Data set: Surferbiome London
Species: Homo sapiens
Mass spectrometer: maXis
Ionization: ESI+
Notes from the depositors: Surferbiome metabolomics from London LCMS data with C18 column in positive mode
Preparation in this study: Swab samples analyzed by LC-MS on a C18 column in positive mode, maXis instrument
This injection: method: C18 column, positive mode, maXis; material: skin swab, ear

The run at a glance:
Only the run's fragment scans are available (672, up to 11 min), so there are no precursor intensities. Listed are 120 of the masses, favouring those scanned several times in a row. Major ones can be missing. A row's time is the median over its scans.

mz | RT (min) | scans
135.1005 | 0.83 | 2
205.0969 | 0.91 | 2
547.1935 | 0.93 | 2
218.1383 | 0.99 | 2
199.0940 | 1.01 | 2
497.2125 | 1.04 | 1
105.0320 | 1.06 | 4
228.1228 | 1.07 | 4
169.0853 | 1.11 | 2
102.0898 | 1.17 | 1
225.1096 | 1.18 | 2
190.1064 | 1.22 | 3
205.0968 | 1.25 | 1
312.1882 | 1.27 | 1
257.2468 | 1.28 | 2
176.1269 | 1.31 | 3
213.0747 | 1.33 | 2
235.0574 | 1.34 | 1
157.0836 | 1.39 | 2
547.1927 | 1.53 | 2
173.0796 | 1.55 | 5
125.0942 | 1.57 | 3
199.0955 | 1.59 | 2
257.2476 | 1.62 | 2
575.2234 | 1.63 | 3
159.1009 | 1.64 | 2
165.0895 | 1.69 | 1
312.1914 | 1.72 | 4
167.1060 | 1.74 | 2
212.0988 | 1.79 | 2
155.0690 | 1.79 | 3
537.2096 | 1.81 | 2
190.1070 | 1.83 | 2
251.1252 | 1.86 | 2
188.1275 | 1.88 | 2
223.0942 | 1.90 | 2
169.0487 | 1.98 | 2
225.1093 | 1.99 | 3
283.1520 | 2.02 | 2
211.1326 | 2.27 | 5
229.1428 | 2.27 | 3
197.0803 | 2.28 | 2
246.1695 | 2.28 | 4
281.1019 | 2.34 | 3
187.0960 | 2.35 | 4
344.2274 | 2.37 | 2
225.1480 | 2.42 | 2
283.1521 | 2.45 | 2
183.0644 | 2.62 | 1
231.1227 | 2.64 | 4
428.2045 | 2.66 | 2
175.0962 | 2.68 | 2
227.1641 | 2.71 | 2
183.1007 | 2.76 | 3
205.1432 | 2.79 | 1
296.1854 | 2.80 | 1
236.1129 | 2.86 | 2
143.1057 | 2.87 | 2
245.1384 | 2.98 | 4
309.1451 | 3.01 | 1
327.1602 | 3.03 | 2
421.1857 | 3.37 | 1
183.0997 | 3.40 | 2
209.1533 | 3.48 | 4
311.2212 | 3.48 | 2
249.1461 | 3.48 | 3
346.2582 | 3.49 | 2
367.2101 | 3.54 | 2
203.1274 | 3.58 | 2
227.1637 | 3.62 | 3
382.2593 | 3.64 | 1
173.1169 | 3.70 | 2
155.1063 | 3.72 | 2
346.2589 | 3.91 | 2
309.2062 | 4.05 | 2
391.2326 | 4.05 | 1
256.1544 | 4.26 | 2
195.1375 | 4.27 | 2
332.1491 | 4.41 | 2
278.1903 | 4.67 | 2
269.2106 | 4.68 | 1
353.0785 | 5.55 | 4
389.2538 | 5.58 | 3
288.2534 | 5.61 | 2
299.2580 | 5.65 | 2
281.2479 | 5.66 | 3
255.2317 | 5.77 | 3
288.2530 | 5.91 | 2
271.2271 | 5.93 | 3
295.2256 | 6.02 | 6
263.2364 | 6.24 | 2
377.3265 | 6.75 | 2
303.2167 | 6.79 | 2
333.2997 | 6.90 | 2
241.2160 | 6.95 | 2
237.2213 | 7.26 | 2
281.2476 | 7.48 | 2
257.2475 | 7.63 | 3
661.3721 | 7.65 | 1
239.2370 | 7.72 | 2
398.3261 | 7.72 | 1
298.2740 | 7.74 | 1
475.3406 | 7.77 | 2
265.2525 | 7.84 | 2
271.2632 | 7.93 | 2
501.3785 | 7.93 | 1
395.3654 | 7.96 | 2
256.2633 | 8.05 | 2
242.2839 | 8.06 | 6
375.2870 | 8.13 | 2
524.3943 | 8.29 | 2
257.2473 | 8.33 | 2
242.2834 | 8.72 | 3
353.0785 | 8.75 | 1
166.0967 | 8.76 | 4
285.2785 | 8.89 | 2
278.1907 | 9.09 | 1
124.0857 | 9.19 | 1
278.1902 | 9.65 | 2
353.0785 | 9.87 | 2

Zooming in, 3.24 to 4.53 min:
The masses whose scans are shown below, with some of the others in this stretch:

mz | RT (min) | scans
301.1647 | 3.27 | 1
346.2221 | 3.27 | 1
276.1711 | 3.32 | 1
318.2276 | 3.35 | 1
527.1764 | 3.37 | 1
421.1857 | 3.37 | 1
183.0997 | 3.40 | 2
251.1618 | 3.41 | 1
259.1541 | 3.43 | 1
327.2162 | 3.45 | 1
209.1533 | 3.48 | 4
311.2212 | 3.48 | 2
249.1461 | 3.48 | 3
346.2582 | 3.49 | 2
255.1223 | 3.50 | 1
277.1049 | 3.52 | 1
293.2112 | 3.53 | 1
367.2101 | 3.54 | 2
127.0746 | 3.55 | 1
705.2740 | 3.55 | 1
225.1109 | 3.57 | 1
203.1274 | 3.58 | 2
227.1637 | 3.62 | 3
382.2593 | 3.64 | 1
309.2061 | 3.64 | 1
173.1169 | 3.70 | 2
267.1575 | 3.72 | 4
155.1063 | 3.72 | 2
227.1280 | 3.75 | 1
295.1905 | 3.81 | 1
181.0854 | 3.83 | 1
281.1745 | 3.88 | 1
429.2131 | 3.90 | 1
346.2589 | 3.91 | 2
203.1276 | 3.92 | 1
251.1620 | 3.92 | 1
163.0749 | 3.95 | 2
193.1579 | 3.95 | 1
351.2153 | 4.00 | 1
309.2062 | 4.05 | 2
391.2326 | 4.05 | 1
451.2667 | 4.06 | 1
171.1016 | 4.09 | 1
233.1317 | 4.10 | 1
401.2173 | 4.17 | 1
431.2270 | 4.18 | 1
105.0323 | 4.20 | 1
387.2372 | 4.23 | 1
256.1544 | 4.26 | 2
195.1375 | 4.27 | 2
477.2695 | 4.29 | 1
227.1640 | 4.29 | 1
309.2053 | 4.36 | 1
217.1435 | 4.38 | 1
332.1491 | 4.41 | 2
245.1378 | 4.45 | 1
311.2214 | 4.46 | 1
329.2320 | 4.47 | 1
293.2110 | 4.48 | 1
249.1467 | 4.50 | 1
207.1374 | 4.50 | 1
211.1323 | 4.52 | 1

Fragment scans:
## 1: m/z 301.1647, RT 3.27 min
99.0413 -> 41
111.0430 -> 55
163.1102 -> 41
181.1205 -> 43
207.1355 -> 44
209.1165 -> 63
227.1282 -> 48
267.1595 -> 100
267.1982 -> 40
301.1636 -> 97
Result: Tentative composition C15H25O6+. Some main peaks are unassigned, so the spectrum may be mixed.

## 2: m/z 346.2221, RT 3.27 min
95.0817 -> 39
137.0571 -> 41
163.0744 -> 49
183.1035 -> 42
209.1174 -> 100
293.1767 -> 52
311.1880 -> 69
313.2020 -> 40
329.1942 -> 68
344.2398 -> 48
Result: Tentative composition C17H32NO6+. The call may need more than this one scan. Some main peaks are unassigned, so the spectrum may be mixed.

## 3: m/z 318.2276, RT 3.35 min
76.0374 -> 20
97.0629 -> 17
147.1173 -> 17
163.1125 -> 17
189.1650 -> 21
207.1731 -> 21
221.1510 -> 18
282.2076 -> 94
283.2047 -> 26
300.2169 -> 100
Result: Tentative composition C16H32NO5+.

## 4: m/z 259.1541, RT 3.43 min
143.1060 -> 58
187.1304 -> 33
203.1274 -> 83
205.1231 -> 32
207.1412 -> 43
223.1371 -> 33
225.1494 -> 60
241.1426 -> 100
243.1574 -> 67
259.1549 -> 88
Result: Formula candidates: C13H23O5+, score 0.90. If right, neutral C13H22O5, [M+H]+. Under C13H23O5+: fragment formulas: 241.1426 C13H21O4+, 203.1274 C10H19O4+, 143.1060 C8H15O2+. Losses from the precursor: H2O to 241.1426.

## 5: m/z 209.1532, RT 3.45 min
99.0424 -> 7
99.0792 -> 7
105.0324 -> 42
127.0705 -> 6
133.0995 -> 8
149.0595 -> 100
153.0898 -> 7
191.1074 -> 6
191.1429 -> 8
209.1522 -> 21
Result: Ion formula C13H21O2+; adduct and structure open. A better scan would help confirm this. Some main peaks are unassigned, so the spectrum may be mixed.

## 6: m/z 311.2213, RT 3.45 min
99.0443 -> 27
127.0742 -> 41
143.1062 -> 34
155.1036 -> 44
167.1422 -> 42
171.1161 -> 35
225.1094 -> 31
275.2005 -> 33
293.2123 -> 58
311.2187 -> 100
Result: Tentative composition C18H31O4+.

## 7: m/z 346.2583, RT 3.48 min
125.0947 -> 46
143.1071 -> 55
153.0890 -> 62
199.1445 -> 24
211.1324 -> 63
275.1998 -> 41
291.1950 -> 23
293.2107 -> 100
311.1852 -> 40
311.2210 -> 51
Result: Tentative composition C18H36NO5+. A better scan would help confirm this. Some main peaks are unassigned, so the spectrum may be mixed.

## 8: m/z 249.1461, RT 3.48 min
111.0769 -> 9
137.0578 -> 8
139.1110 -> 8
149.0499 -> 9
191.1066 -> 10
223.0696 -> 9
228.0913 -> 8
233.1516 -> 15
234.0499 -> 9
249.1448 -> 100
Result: Tentative composition C13H22NaO3+. A better scan would help confirm this.

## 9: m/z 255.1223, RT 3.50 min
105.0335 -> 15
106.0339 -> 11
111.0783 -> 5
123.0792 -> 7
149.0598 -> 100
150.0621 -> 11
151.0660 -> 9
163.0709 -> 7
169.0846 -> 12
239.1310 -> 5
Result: Tentative composition C13H19O5+. Estimated probability 0.54.
Peaks: 105.0335 C7H5O+ | 123.0792 C8H11O+ | 149.0598 C9H9O2+ | 169.0846 C9H13O3+ (loss of C4H6O2)

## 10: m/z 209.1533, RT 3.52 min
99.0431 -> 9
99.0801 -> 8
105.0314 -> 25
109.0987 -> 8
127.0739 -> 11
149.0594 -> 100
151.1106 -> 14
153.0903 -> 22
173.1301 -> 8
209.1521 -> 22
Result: Ion formula C13H21O2+; adduct and structure open. A better scan would help confirm this. Some main peaks are unassigned, so the spectrum may be mixed.

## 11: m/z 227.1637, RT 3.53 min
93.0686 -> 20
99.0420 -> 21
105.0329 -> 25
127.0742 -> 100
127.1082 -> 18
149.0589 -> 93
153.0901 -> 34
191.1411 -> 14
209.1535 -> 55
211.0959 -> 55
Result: Ion C13H23O3+, likely [M+H]+ of C13H22O3; structure open. Estimated probability 0.84.
Peaks: 93.0686 C7H9+ | 105.0329 C7H5O+ | 127.0742 C7H11O2+ | 153.0901 C9H13O2+ (loss of C4H10O) | 191.1411 C13H19O+ (loss of 2 H2O) | 209.1535 C13H21O2+ (loss of H2O)

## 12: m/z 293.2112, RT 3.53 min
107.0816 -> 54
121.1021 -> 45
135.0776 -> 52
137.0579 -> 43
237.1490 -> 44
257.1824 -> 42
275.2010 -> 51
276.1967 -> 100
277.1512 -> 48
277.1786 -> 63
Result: Tentative composition C18H29O3+. Some main peaks are unassigned, so the spectrum may be mixed.

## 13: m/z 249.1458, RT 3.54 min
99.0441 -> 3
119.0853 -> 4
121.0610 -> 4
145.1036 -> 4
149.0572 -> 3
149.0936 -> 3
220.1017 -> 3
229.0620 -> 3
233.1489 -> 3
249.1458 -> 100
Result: Tentative composition C13H22NaO3+. Another ion of the same compound would help confirm this.

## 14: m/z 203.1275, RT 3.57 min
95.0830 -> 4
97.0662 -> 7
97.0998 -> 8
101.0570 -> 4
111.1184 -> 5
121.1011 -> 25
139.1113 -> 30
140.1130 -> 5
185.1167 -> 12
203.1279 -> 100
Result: Ion formula C10H19O4+; adduct and structure open. A better scan would help confirm this. Estimated probability 0.98.
Chance of each structure for C10H18O4 [M+H]+: Sebacic acid, O=C(O)CCCCCCCCC(=O)O, p=21% | not listed, p=79%
Peaks: 121.1011 C9H13+ | 139.1113 C9H15O+ (loss of CH2O2 + H2O) | 185.1167 C10H17O3+ (loss of H2O) | 203.1279 C10H19O4+ precursor

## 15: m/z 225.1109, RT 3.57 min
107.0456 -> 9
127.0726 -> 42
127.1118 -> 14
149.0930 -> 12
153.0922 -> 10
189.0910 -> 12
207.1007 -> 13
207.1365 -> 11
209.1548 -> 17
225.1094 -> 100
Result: Fragments with one fitting formula: 127.1118 C8H15O+.

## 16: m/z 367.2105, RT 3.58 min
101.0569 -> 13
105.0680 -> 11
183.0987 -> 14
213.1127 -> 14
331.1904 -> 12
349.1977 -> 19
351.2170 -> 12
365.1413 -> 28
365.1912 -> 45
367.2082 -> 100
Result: Tentative composition C18H32NaO6+. A better scan would help confirm this.

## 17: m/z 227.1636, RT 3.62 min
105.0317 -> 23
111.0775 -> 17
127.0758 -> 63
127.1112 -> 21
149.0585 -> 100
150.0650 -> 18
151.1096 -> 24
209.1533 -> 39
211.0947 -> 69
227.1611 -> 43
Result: Tentative composition C13H23O3+. A better scan would help confirm this. Some main peaks are unassigned, so the spectrum may be mixed.

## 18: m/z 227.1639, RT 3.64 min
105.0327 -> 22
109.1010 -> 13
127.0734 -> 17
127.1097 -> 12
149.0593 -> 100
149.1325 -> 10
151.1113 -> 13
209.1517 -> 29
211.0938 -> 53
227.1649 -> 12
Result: Tentative composition C13H23O3+. A better scan would help confirm this. Some main peaks are unassigned, so the spectrum may be mixed.

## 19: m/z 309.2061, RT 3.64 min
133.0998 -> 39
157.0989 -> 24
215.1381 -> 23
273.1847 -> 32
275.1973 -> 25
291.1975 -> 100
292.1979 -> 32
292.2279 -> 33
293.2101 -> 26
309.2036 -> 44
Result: Tentative composition C18H29O4+. Some main peaks are unassigned, so the spectrum may be mixed.

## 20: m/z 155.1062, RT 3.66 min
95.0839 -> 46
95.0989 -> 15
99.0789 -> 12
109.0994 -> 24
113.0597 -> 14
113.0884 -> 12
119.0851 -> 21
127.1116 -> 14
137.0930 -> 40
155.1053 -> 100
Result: Tentative composition C9H15O2+.

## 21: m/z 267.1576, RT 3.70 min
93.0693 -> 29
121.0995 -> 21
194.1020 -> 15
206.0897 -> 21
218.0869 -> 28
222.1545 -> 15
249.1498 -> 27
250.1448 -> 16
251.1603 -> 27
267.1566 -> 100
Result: Ion formula C15H23O4+; adduct and structure open. A better scan would help confirm this. Some main peaks are unassigned, so the spectrum may be mixed.

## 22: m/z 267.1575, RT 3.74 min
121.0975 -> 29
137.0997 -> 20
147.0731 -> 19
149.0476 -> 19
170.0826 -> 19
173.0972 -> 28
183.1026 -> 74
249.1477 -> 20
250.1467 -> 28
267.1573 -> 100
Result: Tentative composition C15H23O4+. A better scan would help confirm this. Some main peaks are unassigned, so the spectrum may be mixed.

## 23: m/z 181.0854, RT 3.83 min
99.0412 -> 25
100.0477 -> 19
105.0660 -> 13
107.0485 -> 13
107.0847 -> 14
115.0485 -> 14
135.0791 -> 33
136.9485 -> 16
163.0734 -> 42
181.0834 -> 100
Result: Losses from the precursor: H2O to 163.0734, CH2O2 to 135.0791, C2H2O3 to 107.0847. Fragments with one fitting formula: 107.0847 C8H11+.

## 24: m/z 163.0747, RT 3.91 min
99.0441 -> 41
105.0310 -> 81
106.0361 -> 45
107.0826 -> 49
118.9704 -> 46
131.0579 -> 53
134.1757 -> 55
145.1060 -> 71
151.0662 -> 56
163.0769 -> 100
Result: Fragments with one fitting formula: 99.0441 C5H7O2+.

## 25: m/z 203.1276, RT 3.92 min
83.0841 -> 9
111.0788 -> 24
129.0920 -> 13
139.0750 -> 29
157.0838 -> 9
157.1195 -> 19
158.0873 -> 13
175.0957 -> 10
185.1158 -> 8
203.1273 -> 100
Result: Ion formula C10H19O4+; adduct and structure open.

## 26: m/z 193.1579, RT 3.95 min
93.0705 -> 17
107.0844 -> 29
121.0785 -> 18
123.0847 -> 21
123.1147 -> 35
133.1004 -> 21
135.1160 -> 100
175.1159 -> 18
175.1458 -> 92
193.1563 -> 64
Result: Losses from the precursor: H2O to 175.1458. Fragments with one fitting formula: 135.1160 C10H15+, 133.1004 C10H13+, 107.0844 C8H11+.

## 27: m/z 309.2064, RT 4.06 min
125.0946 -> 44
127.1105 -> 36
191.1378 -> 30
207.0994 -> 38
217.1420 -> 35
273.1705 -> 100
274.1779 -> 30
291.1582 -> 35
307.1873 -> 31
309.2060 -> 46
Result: Tentative composition C18H29O4+. A better scan would help confirm this. Some main peaks are unassigned, so the spectrum may be mixed.

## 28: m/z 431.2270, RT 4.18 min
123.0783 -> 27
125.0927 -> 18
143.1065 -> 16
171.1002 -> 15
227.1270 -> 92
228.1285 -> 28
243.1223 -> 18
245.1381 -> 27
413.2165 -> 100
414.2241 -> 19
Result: Ion C21H35O9+, likely [M+H]+ of C21H34O9; structure open. Estimated probability 0.82.
Peaks: 143.1065 C8H15O2+ | 171.1002 C9H15O3+ | 227.1270 C12H19O4+ | 243.1223 C12H19O5+ | 245.1381 C12H21O5+ | 413.2165 C21H33O8+ (loss of H2O) | 414.2241 C21H34O8+•

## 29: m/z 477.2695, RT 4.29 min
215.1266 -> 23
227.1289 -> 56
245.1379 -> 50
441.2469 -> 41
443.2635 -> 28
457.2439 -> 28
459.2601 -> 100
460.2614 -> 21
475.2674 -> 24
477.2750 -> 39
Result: Formula candidates: C24H37N4O6+, score 0.16. Losses from the precursor: 2 H2O to 441.2469.

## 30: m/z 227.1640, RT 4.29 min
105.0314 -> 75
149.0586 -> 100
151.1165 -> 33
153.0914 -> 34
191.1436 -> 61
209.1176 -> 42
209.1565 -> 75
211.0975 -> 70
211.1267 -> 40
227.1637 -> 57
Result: Tentative composition C13H23O3+. Some main peaks are unassigned, so the spectrum may be mixed.

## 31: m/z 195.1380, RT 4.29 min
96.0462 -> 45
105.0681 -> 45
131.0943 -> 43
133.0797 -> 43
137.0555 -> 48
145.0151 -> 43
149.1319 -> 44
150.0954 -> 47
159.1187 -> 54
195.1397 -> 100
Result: Losses from the precursor: CH2O2 to 149.1319. Fragments with one fitting formula: 149.1319 C11H17+.

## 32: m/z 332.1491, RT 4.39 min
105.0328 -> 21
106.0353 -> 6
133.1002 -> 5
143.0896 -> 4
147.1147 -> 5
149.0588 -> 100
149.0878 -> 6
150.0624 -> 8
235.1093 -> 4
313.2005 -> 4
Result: Tentative composition C18H22NO5+. Estimated probability 0.87.
Peaks: 105.0328 C7H5O+ | 133.1002 C10H13+ | 149.0588 C9H9O2+

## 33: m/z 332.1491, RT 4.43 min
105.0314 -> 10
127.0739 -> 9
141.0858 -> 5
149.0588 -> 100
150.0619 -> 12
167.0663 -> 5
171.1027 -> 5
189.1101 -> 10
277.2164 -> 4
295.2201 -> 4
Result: Tentative composition C18H22NO5+. Estimated probability 0.81.
Peaks: 127.0739 C7H11O2+ | 149.0588 C9H9O2+

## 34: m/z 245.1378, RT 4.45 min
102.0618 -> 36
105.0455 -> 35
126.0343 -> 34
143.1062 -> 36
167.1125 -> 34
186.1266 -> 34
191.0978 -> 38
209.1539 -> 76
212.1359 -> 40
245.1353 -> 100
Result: No confident match or formula.

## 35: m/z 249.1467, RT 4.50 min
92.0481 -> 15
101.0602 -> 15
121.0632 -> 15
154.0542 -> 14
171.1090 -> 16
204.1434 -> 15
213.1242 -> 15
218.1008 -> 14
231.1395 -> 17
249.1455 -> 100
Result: Tentative composition C13H22NaO3+. Another ion of the same compound would help confirm this.

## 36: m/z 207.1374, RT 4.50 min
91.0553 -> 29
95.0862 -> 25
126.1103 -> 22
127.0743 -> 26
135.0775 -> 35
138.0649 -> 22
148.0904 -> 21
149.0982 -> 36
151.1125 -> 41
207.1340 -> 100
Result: Unknown.

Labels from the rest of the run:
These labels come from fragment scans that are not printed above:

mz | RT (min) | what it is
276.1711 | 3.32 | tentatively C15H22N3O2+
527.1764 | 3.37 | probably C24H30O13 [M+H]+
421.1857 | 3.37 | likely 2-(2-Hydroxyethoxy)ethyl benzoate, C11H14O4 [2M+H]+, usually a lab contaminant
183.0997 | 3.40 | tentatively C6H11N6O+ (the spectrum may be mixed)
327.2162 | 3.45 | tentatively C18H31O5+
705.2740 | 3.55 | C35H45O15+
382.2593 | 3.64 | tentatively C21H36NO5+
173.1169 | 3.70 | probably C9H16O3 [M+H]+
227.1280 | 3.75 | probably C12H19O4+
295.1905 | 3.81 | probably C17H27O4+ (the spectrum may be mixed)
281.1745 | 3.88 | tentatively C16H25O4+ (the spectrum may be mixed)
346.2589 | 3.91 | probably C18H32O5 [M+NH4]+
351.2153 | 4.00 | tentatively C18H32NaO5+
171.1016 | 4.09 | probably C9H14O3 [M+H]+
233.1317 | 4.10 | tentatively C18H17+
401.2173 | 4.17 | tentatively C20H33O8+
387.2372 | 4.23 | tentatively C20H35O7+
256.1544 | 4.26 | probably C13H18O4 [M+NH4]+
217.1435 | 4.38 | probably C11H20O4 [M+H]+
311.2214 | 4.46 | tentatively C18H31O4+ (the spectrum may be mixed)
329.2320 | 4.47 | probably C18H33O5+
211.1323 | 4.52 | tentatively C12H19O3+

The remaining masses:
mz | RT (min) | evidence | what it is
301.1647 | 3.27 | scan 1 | tentatively C15H25O6+ (the spectrum may be mixed)
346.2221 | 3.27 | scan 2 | tentatively C17H32NO6+ (the spectrum may be mixed)
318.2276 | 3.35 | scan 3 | tentatively C16H32NO5+
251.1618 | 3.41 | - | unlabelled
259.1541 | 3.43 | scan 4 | unlabelled
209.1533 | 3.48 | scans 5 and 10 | probably C13H21O2+ (the spectrum may be mixed)
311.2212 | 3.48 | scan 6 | tentatively C18H31O4+
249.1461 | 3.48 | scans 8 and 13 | tentatively C13H22NaO3+
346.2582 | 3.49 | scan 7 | tentatively C18H36NO5+ (the spectrum may be mixed)
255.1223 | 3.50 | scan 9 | tentatively C13H19O5+
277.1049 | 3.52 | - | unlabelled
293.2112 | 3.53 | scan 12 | tentatively C18H29O3+ (the spectrum may be mixed)
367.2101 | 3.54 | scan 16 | tentatively C18H32NaO6+
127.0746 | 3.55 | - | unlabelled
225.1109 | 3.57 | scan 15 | unlabelled
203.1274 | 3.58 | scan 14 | probably C10H19O4+
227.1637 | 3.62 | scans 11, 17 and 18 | probably C13H22O3 [M+H]+
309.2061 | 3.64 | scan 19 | tentatively C18H29O4+ (the spectrum may be mixed)
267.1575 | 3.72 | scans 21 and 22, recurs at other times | probably C15H23O4+ (the spectrum may be mixed) (perhaps background, or a peak's tail)
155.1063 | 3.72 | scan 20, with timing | probably [M+H-H2O]+ of the molecule that gives 173.1169 (C9H16O3)
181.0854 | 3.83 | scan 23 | unlabelled
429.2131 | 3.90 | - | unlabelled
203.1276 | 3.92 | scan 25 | probably C10H19O4+
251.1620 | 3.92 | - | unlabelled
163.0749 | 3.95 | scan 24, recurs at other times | unlabelled (perhaps background, or a peak's tail)
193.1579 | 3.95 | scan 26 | unlabelled
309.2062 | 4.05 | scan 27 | tentatively C18H29O4+ (the spectrum may be mixed)
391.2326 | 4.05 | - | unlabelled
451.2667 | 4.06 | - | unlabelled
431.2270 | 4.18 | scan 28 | probably C21H34O9 [M+H]+
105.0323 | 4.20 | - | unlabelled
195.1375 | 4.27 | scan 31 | unlabelled
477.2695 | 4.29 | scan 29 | unlabelled
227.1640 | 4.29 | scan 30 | tentatively C13H23O3+ (the spectrum may be mixed)
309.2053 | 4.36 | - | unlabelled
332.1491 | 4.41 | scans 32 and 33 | tentatively C18H22NO5+
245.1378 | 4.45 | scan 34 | unlabelled
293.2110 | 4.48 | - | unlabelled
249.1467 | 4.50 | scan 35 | tentatively C13H22NaO3+
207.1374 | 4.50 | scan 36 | unlabelled

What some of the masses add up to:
- At 3.70 min, 2 masses probably come from one molecule, C9H16O3: 173.1169 [M+H]+ and 155.1063 [M+H-H2O]+.